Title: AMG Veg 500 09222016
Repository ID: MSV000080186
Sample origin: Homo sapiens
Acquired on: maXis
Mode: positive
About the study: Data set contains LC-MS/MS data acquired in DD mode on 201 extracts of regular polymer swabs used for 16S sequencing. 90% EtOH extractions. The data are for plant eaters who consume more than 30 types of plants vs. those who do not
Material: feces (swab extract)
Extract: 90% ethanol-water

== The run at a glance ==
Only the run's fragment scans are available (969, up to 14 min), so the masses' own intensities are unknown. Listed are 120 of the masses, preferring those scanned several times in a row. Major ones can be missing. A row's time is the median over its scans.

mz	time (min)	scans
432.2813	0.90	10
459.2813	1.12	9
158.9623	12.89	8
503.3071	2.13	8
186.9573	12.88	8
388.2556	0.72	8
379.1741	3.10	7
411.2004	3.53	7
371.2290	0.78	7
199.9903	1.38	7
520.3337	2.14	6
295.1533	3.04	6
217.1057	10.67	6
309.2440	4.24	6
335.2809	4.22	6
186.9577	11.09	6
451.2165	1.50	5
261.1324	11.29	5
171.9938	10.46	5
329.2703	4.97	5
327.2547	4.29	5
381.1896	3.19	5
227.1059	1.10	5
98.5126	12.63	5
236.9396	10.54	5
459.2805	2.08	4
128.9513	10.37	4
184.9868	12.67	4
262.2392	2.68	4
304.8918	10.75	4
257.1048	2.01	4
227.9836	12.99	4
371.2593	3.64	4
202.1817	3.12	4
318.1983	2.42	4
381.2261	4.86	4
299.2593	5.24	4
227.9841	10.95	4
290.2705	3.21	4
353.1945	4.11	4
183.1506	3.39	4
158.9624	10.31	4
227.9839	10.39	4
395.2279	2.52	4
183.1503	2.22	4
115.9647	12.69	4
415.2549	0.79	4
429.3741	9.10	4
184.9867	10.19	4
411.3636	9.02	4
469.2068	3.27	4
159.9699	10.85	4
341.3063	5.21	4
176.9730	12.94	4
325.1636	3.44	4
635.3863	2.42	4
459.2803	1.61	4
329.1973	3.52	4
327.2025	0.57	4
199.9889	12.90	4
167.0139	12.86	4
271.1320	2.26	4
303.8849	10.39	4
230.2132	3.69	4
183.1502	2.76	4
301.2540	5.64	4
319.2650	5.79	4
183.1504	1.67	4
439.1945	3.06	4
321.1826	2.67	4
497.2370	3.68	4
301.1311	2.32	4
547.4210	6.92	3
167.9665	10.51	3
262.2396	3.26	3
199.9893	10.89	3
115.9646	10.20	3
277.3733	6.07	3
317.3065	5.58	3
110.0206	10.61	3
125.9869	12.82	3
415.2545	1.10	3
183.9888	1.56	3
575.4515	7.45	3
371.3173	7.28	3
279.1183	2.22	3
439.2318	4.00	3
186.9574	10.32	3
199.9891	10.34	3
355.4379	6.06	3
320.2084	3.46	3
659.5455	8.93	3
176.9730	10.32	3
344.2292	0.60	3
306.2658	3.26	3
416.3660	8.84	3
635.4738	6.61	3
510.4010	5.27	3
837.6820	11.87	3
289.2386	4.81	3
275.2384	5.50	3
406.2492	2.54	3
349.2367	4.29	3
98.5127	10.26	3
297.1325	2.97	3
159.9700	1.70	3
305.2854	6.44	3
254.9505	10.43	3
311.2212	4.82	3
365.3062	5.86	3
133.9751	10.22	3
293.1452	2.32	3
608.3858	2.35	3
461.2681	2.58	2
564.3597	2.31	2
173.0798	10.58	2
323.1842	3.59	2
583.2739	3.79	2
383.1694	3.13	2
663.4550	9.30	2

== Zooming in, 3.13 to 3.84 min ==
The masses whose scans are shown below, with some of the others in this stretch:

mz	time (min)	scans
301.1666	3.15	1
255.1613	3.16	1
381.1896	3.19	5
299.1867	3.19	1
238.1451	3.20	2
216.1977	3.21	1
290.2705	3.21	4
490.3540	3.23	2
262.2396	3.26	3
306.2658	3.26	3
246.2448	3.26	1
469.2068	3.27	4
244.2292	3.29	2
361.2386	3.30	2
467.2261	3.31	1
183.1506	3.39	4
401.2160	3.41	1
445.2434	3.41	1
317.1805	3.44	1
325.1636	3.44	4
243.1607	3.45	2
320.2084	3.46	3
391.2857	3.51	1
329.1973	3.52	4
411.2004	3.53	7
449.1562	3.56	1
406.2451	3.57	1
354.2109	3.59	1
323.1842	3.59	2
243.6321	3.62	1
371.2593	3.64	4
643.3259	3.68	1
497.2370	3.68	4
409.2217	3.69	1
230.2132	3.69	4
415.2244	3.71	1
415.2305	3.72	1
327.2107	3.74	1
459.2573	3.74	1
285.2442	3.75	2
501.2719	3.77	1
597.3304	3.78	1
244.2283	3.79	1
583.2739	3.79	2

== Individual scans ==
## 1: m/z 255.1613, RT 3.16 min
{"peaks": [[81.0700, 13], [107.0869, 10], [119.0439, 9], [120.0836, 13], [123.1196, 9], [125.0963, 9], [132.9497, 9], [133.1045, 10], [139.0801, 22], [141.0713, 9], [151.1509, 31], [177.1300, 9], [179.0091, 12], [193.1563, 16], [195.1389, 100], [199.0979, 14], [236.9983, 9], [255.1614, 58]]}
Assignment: Likely formula C14H22O4 ([M+H]+, ion C14H23O4+). A better scan would help confirm this. Estimated probability 0.80.
Fragment ions: 81.0700 = C6H9+ (loss of C8H14O4) | 107.0869 = C8H11+ (loss of C6H12O4) | 125.0963 = C8H13O+ (loss of C6H10O3) | 141.0713 = C11H9+ | 195.1389 = C12H19O2+ (loss of C2H4O2) | 199.0979 = C10H15O4+ (loss of C4H8) | 255.1614 = C14H23O4+ (precursor)

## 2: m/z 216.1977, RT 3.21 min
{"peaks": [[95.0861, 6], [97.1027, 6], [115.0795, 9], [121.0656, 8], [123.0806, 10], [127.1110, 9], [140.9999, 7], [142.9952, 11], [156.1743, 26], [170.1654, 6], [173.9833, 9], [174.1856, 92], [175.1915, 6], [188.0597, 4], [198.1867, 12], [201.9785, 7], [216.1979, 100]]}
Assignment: Likely formula C12H25NO2 ([M+H]+, ion C12H26NO2+). A better scan would help confirm this. Estimated probability 0.79.
Fragment ions: 95.0861 = C7H11+ | 156.1743 = C10H22N+ (loss of C2H4O2) | 174.1856 = C10H24NO+ (loss of C2H2O) | 198.1867 = C12H24NO+ (loss of H2O) | 216.1979 = C12H26NO2+ (precursor)

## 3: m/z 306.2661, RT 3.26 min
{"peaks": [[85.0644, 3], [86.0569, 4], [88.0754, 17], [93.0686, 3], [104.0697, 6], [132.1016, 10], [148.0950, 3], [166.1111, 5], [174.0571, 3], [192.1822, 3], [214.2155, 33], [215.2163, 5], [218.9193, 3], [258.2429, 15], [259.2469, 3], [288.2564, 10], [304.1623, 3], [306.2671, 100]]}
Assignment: Best ion formula, uncertain: C16H36NO4+. A better scan would help confirm this.

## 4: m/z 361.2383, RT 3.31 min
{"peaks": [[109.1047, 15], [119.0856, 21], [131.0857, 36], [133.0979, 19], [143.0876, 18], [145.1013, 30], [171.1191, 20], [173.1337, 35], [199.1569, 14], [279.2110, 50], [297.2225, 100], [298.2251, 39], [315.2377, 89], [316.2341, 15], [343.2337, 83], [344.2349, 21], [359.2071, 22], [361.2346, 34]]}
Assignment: The ion is C22H33O4+. A better scan would help confirm this.

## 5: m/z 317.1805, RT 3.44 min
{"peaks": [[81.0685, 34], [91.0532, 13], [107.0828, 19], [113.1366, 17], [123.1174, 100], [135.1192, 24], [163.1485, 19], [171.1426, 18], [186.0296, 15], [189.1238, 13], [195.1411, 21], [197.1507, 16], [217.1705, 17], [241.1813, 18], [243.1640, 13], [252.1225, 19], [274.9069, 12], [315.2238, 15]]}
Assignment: Low-mass fragments fit 163.1485 C12H19+, 123.1174 C9H15+. Formula: undetermined. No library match.

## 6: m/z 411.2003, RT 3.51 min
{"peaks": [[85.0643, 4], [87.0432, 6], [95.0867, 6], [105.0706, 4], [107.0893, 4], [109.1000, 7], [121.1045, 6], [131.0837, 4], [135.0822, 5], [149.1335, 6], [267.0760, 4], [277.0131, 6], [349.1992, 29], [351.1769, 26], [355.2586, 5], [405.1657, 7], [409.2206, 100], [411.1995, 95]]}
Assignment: The ion is C19H32NaO8+. A better scan would help confirm this.

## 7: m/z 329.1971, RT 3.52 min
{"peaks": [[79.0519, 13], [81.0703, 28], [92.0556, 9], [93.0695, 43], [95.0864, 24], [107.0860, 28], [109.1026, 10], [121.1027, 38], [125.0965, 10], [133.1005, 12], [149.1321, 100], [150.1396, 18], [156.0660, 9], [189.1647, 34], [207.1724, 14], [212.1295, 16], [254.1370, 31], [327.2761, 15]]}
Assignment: Likely formula C17H28O6 ([M+H]+, ion C17H29O6+). A better scan would help confirm this. Estimated probability 0.88.
Fragment ions: 81.0703 = C6H9+ | 93.0695 = C7H9+ | 95.0864 = C7H11+ | 107.0860 = C8H11+ | 109.1026 = C8H13+ | 121.1027 = C9H13+ | 125.0965 = C8H13O+ | 133.1005 = C10H13+ (loss of C7H16O6) | 149.1321 = C11H17+ (loss of C6H12O6) | 189.1647 = C14H21+ (loss of C3H8O6)

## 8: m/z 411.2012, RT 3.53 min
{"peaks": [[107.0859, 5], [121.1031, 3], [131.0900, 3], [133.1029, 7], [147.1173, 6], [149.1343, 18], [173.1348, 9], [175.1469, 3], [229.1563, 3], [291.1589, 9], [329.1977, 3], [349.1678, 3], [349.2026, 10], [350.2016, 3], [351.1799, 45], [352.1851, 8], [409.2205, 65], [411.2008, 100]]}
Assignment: Likely formula C19H32O8 ([M+Na]+, ion C19H32NaO8+).

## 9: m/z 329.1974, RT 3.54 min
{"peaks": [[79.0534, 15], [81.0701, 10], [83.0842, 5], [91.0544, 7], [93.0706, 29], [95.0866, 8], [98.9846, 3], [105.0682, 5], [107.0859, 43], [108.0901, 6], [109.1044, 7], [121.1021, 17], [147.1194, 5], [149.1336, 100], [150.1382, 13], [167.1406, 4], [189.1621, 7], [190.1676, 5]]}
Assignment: Likely formula C17H28O6 ([M+H]+, ion C17H29O6+). Estimated probability 0.87. Likely class: Carboxylic acids and derivatives.
Fragment ions: 79.0534 = C6H7+ | 81.0701 = C6H9+ | 91.0544 = C7H7+ | 93.0706 = C7H9+ | 95.0866 = C7H11+ | 107.0859 = C8H11+ | 121.1021 = C9H13+ | 149.1336 = C11H17+ (loss of C6H12O6)

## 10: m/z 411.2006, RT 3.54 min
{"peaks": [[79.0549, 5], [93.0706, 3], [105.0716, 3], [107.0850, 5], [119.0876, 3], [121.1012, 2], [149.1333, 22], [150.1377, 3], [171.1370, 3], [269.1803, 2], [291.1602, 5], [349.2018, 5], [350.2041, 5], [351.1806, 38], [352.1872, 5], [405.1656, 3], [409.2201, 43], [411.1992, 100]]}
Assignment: Likely formula C19H32O8 ([M+Na]+, ion C19H32NaO8+). Estimated probability 0.96.
Fragment ions: 79.0549 = C6H7+ | 93.0706 = C7H9+ | 107.0850 = C8H11+ | 121.1012 = C9H13+ | 149.1333 = C11H17+ | 291.1602 = C17H23O4+ | 349.2018 = C18H30NaO5+ (loss of CH2O3) | 411.1992 = C19H32NaO8+ (precursor)

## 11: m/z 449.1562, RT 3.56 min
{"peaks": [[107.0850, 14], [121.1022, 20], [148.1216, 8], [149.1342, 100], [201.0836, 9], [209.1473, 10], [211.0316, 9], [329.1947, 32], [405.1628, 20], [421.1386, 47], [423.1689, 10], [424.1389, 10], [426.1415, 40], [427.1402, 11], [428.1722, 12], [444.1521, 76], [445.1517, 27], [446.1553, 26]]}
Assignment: The ion is C19H31KNaO8+. This ion alone may not settle the call. Much of the strong signal is not assigned to this ion.

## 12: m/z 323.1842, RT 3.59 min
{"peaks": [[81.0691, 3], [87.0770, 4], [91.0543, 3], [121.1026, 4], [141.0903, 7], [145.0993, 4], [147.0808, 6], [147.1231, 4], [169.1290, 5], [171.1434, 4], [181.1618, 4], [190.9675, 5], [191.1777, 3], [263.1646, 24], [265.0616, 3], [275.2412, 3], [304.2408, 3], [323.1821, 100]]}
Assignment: Best ion formula, uncertain: C16H28NaO5+. A better scan would help confirm this. Estimated probability 0.79.
Fragment ions: 81.0691 = C6H9+ | 91.0543 = C7H7+ | 121.1026 = C9H13+ | 147.0808 = C10H11O+ | 263.1646 = C16H23O3+ | 323.1821 = C16H28NaO5+ (precursor)

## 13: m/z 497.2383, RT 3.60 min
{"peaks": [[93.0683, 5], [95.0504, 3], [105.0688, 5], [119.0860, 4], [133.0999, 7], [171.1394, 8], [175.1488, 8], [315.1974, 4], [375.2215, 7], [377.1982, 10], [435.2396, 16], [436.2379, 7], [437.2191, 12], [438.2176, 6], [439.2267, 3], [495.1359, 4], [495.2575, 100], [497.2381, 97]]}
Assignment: Best ion formula, uncertain: C23H38NaO10+.

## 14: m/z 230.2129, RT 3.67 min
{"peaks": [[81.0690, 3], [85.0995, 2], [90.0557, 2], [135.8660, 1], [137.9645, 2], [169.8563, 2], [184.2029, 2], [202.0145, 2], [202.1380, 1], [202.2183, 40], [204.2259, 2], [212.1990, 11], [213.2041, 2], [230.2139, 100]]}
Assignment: Likely formula C13H27NO2 ([M+H]+, ion C13H28NO2+). A better scan would help confirm this. Estimated probability 0.86.
Fragment ions: 90.0557 = C3H8NO2+ (loss of C10H20) | 202.2183 = C12H28NO+ (loss of CO) | 230.2139 = C13H28NO2+ (precursor)

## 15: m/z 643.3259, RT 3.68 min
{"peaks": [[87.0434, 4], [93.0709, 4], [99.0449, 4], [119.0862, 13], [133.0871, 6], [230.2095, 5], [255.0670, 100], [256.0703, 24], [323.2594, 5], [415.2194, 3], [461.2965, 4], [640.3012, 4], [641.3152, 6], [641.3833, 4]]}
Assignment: Low-mass fragments fit 133.0871 C6H13O3+, 119.0862 C9H11+. Formula: undetermined. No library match.

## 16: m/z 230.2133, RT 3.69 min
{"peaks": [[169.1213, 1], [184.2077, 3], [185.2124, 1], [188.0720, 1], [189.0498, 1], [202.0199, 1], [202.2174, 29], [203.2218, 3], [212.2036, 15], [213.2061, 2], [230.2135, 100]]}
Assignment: Likely formula C13H27NO2 ([M+H]+, ion C13H28NO2+). A better scan would help confirm this. Estimated probability 0.70.
Structure candidates for C13H27NO2 [M+H]+, most likely first: CCCCCCCNCCCCCC(=O)O, p=0.11 | other, p=0.89
Fragment ions: 184.2077 = C12H26N+ (loss of CH2O2) | 202.2174 = C12H28NO+ (loss of CO) | 230.2135 = C13H28NO2+ (precursor)

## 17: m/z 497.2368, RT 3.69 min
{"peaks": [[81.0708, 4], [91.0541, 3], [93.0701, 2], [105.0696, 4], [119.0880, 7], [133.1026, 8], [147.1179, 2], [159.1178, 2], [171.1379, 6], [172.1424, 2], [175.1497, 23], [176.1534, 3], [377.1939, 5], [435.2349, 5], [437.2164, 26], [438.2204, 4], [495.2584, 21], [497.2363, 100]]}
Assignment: Best ion formula, uncertain: C23H38NaO10+. Estimated probability 0.68.
Fragment ions: 81.0708 = C6H9+ | 91.0541 = C7H7+ | 93.0701 = C7H9+ | 105.0696 = C8H9+ | 133.1026 = C10H13+ | 147.1179 = C11H15+ | 159.1178 = C12H15+ | 171.1379 = C10H19O2+ | 175.1497 = C13H19+ | 377.1939 = C19H30NaO6+ (loss of C4H8O4) | 435.2349 = C22H36NaO7+ (loss of CH2O3) | 437.2164 = C21H34NaO8+ (loss of C2H4O2) | 497.2363 = C23H38NaO10+ (precursor)

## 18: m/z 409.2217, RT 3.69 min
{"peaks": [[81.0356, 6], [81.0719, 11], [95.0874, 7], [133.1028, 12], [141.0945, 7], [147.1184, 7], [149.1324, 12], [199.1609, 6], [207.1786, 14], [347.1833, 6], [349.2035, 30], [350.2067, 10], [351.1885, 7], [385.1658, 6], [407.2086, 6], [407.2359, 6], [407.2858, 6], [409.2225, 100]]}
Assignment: Best ion formula, uncertain: C20H34NaO7+. A better scan would help confirm this.

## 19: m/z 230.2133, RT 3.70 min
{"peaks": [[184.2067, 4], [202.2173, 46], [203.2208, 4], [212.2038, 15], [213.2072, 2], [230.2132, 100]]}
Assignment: Likely formula C13H27NO2 ([M+H]+, ion C13H28NO2+). A better scan would help confirm this. Estimated probability 0.88.
Fragment ions: 184.2067 = C12H26N+ (loss of CH2O2) | 202.2173 = C12H28NO+ (loss of CO) | 230.2132 = C13H28NO2+ (precursor)

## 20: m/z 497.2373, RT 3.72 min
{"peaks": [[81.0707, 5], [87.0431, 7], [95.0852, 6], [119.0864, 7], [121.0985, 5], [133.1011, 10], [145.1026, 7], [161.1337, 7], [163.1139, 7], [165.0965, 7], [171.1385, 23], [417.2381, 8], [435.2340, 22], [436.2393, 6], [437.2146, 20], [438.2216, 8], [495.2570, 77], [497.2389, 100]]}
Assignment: Mass differences fit C2H4O2 to 437.2146. Low-mass fragments fit 161.1337 C12H17+, 145.1026 C11H13+, 133.1011 C10H13+, 119.0864 C9H11+, 95.0852 C7H11+, 81.0707 C6H9+. Formula: undetermined. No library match.

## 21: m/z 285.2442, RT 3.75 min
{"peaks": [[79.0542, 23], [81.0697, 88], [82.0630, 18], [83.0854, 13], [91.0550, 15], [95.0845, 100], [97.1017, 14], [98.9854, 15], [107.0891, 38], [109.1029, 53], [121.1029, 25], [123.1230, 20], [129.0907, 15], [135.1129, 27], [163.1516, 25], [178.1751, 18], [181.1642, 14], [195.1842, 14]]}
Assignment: Best ion formula, uncertain: C17H33O3+. A better scan would help confirm this. Much of the strong signal is not assigned to this ion.

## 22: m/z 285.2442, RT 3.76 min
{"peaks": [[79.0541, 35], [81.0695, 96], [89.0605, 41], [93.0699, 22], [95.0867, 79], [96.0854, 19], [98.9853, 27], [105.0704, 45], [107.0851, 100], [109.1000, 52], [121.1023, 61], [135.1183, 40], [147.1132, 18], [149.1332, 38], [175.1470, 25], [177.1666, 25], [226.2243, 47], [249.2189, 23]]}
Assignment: Best ion formula, uncertain: C17H33O3+. Estimated probability 0.84.
Fragment ions: 79.0541 = C6H7+ | 81.0695 = C6H9+ | 93.0699 = C7H9+ | 95.0867 = C7H11+ (loss of C10H22O3) | 105.0704 = C8H9+ | 107.0851 = C8H11+ | 121.1023 = C9H13+ | 135.1183 = C10H15+ | 149.1332 = C11H17+

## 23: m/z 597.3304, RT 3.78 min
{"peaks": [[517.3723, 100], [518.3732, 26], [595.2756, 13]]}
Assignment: [M+Na]+ of C26H54O11S; a weak lead is CCCCCCCCCCCCOCCOCCOCCOCCOCCOCCOCCOS(=O)(=O)O or something close to it. This ion alone may not settle the call. Estimated probability 0.60.
Fragment ions: 517.3723 = C26H54NaO8+ (loss of SO3)

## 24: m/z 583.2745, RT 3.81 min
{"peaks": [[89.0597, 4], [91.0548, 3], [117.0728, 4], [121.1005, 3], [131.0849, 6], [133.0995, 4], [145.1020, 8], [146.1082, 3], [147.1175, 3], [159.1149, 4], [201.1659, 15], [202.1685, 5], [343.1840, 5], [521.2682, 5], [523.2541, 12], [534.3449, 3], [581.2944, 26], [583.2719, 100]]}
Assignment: Best ion formula, uncertain: C27H44NaO12+. A better scan would help confirm this. Estimated probability 0.78.
Fragment ions: 89.0597 = C4H9O2+ | 91.0548 = C7H7+ | 121.1005 = C9H13+ | 131.0849 = C10H11+ | 145.1020 = C11H13+ | 147.1175 = C11H15+ | 201.1659 = C15H21+ | 523.2541 = C25H40NaO10+ (loss of C2H4O2) | 583.2719 = C27H44NaO12+ (precursor)

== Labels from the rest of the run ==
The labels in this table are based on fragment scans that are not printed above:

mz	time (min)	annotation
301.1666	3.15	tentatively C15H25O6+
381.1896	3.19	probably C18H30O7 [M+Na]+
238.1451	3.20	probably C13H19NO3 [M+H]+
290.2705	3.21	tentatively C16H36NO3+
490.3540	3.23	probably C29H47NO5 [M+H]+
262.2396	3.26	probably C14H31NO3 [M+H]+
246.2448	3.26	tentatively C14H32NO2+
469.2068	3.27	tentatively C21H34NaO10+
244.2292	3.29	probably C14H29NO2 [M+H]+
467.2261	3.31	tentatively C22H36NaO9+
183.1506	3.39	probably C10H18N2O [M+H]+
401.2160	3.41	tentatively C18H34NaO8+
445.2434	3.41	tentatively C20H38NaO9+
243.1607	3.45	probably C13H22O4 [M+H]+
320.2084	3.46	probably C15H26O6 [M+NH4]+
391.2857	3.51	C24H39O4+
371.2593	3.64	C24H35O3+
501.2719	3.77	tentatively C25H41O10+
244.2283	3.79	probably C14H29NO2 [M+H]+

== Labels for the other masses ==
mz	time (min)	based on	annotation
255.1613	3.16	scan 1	probably C14H22O4 [M+H]+
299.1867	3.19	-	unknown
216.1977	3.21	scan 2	probably C12H25NO2 [M+H]+
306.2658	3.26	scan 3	tentatively C16H36NO4+
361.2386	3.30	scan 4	probably C22H33O4+
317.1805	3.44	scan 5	unknown
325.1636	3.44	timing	probably [M+Na]+ of the molecule that gives 320.2084 (C15H26O6)
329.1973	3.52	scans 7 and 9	probably C17H28O6 [M+H]+
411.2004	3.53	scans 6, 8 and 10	probably C19H32O8 [M+Na]+
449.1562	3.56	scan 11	probably C19H31KNaO8+ (the spectrum may be mixed)
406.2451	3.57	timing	probably [M+NH4]+ of the molecule that gives 411.2004 (C19H32O8)
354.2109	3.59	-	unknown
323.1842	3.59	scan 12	tentatively C16H28NaO5+
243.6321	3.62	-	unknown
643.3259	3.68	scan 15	unknown
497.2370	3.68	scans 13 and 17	tentatively C23H38NaO10+
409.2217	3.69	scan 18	tentatively C20H34NaO7+
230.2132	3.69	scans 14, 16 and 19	probably C13H27NO2 [M+H]+
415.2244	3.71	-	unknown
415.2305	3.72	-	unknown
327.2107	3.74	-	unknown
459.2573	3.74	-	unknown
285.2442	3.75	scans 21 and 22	tentatively C17H33O3+ (the spectrum may be mixed)
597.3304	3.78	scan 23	tentatively CCCCCCCCCCCCOCCOCCOCCOCCOCCOCCOCCOS(=O)(=O)O or an isomer, C26H54O11S [M+Na]+, usually a lab contaminant
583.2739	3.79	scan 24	tentatively C27H44NaO12+

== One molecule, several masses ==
- At 3.46 min, 2 masses probably come from one molecule, C15H26O6: 320.2084 [M+NH4]+ and 325.1636 [M+Na]+.
- At 3.53 min, 2 masses probably come from one molecule, C19H32O8: 411.2004 [M+Na]+ and 406.2451 [M+NH4]+.